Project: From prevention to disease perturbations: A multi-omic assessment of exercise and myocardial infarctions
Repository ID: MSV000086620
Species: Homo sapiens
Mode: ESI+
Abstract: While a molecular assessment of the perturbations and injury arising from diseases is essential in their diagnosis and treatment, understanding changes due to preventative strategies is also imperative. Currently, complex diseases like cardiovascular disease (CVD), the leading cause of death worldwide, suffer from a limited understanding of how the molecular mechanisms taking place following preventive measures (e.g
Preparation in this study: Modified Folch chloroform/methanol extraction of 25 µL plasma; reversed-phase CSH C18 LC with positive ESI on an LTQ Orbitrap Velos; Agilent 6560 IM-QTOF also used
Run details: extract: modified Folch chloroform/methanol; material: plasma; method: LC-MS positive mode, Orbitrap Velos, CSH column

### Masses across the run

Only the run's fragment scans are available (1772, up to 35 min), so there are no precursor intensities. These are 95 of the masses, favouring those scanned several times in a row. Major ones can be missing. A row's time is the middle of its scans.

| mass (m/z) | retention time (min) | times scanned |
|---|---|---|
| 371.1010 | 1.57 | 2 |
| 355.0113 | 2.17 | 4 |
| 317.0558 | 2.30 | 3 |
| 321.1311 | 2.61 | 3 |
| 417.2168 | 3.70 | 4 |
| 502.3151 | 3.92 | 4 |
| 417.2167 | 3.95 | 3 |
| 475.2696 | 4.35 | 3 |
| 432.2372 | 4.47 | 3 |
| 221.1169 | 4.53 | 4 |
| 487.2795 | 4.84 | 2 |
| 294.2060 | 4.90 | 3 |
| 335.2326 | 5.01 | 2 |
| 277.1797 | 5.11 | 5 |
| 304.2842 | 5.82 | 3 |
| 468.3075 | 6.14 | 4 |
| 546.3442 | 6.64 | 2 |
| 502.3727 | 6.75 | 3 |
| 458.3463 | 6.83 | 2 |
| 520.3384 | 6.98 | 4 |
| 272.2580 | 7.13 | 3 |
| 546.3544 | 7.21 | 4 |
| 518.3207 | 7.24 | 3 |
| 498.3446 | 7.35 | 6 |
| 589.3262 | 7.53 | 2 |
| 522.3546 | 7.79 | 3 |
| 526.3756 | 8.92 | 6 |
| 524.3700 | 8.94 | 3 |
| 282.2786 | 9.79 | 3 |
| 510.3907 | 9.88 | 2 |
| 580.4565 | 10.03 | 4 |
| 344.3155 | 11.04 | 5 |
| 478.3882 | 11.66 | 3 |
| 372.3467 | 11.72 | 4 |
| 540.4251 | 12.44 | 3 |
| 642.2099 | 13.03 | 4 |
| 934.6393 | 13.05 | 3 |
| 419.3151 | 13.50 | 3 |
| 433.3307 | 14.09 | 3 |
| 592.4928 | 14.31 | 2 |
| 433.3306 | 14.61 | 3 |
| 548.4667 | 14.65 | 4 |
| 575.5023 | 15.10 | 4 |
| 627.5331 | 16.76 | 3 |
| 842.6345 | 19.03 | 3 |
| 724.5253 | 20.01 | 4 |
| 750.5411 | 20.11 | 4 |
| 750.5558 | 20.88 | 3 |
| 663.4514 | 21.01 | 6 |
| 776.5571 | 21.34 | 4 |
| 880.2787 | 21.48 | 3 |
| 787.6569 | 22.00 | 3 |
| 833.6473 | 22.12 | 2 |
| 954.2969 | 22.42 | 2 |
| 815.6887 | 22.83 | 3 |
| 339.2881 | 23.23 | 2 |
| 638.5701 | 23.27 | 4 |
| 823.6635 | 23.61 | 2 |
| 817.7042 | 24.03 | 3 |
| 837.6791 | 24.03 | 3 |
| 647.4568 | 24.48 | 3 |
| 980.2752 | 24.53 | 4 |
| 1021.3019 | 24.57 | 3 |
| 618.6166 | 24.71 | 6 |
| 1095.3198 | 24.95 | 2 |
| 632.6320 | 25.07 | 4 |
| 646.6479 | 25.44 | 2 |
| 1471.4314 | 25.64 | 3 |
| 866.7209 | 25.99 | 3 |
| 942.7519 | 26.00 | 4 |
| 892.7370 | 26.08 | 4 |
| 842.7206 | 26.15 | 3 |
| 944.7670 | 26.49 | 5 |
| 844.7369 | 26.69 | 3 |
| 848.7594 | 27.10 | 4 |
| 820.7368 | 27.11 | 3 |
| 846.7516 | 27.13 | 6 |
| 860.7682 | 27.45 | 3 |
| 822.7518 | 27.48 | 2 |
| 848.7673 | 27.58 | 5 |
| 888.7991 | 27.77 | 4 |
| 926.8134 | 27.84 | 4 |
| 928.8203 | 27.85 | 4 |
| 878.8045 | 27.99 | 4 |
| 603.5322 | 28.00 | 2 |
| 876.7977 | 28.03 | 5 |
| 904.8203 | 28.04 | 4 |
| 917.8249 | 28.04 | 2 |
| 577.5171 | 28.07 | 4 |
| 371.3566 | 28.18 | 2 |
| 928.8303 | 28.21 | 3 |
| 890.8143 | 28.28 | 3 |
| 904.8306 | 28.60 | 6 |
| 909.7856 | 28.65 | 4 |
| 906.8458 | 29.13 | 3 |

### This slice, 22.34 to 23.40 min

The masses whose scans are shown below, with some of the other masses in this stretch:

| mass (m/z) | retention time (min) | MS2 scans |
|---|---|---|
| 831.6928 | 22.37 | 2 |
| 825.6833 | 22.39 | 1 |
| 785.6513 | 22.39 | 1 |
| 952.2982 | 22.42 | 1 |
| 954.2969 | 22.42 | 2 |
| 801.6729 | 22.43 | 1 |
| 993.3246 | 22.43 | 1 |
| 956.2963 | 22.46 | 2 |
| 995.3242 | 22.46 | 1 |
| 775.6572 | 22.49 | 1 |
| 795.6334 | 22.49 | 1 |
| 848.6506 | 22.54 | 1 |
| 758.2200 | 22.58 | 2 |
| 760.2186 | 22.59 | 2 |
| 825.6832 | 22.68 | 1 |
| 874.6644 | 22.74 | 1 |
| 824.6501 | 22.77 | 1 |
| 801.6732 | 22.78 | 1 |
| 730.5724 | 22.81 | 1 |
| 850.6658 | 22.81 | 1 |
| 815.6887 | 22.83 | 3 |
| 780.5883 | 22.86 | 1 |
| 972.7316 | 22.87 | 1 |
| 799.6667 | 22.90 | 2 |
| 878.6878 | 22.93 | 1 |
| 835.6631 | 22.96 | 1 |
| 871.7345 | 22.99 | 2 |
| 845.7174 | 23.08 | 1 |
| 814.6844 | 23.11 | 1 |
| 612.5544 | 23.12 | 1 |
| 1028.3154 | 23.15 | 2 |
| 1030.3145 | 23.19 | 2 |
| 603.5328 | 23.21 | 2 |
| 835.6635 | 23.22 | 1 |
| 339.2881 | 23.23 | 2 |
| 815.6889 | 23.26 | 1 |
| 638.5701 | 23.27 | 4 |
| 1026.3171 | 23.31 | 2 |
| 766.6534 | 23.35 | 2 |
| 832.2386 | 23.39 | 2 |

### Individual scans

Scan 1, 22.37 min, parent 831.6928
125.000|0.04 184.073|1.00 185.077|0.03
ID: C47H96N2O7P+; most likely C47H95N2O7P as [M+H]+. No structure assigned. (p = 0.85).
Annotated peaks: 184.073 C5H15NO4P+

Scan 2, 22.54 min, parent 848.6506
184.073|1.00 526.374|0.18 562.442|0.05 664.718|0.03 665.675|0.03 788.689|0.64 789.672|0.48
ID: ether phosphatidylcholine; PC O-42:6; C50H90NO7P; [M+H]+. Sum composition; the individual chains are not resolved.
Annotated peaks: 184.073 C5H15NO4P+

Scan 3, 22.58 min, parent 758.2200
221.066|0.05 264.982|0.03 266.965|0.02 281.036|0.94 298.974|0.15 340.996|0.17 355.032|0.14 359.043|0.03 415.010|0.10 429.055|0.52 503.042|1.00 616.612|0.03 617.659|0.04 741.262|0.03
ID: Likely siloxane background ion. A better scan would help confirm this. (p = 0.93)

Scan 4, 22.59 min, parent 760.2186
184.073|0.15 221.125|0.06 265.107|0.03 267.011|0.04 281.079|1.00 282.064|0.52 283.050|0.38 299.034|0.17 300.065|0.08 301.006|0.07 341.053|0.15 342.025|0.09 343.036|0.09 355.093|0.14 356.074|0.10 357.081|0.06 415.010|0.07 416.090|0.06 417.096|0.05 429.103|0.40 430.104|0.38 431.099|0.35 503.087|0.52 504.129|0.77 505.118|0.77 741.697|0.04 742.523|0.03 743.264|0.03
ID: Likely siloxane background ion. A better scan would help confirm this. (p = 0.93)

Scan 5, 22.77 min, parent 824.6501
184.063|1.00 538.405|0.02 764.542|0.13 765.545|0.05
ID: Best ion formula, uncertain: C48H91NO7P+. A better scan would help confirm this. Some main peaks are unassigned, so the spectrum may be mixed.

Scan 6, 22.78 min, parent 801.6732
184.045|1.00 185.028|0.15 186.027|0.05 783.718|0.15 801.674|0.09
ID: Best ion formula, uncertain: C46H92N2O6P+. What was isolated is the M+2 isotope of that ion.

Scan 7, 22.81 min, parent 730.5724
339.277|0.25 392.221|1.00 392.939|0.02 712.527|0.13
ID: Best ion formula, uncertain: C41H81NO7P+.

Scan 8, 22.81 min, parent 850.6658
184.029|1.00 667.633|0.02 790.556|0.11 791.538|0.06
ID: A weak lead: PC 42:3, C50H94NO8P, [M+H-H2O]+. (p = 0.64).
Annotated peaks: 184.029 C8H9O3P+•

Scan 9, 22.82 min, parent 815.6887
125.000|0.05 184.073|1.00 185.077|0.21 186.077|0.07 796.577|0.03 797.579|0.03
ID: A weak lead: SM 42:2;O2, C47H93N2O6P, [M+H]+. What was isolated is the M+2 isotope of that ion. (p = 0.65)

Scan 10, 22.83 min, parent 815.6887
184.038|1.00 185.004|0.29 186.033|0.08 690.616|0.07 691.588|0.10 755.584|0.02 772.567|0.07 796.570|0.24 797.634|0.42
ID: Best ion formula, uncertain: C47H94N2O6P+. What was isolated is the M+2 isotope of that ion.

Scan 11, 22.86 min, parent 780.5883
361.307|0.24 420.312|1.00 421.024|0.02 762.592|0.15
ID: Best ion formula, uncertain: C45H83NO7P+. (p = 0.51).
Annotated peaks: 420.312 C25H42NO4+

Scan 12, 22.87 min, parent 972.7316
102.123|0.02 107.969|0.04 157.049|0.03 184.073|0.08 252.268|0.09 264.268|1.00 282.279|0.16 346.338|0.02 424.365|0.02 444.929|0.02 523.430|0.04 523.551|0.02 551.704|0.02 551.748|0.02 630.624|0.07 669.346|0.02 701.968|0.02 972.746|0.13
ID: C54H102NO13+; most likely C54H101NO13 as [M+H]+. No structure assigned. (p = 0.94). Likely class: Sphingolipids.
Annotated peaks: 282.279 C18H36NO+ | 264.268 C18H34N+ | 252.268 C17H34N+

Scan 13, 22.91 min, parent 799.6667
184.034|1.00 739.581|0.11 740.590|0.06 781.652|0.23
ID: Best ion formula, uncertain: C46H92N2O6P+. A better scan would help confirm this. Some main peaks are unassigned, so the spectrum may be mixed.

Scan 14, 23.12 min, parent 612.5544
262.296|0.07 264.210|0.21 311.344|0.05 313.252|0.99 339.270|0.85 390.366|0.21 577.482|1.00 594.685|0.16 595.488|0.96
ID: Ion formula C37H74NO5+; adduct and structure open. A better scan would help confirm this.

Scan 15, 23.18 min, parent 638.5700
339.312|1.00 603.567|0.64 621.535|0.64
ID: Best ion formula, uncertain: C39H76NO5+.

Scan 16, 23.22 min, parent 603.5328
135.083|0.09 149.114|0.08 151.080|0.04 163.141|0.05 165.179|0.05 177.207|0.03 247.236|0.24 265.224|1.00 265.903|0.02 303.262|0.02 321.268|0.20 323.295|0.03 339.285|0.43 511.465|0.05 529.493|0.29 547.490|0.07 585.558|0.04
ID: Best ion formula, uncertain: C39H71O4+. A better scan would help confirm this. Some main peaks are unassigned, so the spectrum may be mixed.

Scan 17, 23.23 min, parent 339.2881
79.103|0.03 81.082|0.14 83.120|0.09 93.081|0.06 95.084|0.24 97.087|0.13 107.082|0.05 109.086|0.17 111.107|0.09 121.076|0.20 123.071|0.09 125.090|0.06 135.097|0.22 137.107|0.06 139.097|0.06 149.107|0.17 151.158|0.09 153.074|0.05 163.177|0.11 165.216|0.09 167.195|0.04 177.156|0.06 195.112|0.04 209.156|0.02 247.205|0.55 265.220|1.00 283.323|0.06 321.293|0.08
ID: Ion formula C21H39O3+; adduct and structure open. A better scan would help confirm this. Some main peaks are unassigned, so the spectrum may be mixed.

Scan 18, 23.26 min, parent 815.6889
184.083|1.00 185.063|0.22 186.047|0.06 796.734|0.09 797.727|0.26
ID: A weak lead: SM 42:2;O2, C47H93N2O6P, [M+H]+. What was isolated is the M+2 isotope of that ion. (p = 0.56)

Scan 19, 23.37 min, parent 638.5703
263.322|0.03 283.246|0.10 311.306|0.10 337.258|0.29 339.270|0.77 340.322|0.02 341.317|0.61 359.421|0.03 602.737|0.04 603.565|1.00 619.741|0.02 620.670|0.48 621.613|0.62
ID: Best ion formula, uncertain: C39H76NO5+. A better scan would help confirm this. Some main peaks are unassigned, so the spectrum may be mixed.

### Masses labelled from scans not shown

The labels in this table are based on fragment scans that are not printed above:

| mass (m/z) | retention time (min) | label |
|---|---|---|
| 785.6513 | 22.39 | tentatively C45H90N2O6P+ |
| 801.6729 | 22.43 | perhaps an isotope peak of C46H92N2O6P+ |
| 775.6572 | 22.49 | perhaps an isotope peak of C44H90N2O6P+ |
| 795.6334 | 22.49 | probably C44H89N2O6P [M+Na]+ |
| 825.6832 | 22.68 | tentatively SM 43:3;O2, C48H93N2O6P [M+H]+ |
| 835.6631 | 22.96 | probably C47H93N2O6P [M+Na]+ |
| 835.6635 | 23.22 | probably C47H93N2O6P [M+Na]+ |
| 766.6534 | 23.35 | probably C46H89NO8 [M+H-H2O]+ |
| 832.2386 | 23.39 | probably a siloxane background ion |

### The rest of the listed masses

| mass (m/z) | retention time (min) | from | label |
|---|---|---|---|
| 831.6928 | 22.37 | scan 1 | probably C47H95N2O7P [M+H]+ |
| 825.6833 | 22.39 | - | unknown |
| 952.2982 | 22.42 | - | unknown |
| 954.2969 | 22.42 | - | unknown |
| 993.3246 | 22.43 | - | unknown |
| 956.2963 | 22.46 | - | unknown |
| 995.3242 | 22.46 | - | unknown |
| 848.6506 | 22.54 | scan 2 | PC O-42:6, C50H90NO7P [M+H]+ |
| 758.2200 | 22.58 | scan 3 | probably a siloxane background ion |
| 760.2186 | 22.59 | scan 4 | probably a siloxane background ion |
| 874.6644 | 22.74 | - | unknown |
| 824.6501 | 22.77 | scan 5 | tentatively C48H91NO7P+ (the spectrum may be mixed) |
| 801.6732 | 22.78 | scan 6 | perhaps an isotope peak of C46H92N2O6P+ |
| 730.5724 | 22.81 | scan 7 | tentatively C41H81NO7P+ |
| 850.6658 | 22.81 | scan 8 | tentatively PC 42:3, C50H94NO8P [M+H-H2O]+ |
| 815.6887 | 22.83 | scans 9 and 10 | perhaps an isotope peak of C47H94N2O6P+ |
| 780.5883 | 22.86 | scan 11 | tentatively C45H83NO7P+ |
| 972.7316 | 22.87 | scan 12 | probably C54H101NO13 [M+H]+ |
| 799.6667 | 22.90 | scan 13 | tentatively C46H92N2O6P+ (the spectrum may be mixed) |
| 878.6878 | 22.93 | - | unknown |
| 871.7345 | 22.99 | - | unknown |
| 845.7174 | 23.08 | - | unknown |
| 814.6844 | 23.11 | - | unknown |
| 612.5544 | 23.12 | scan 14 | probably C37H74NO5+ |
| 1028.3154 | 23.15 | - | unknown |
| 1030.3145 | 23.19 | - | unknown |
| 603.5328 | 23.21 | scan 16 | tentatively C39H71O4+ (the spectrum may be mixed) |
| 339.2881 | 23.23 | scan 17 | probably C21H39O3+ (the spectrum may be mixed) |
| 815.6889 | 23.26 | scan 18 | perhaps an isotope peak of C47H94N2O6P+ |
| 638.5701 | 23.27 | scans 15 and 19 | tentatively C39H76NO5+ |
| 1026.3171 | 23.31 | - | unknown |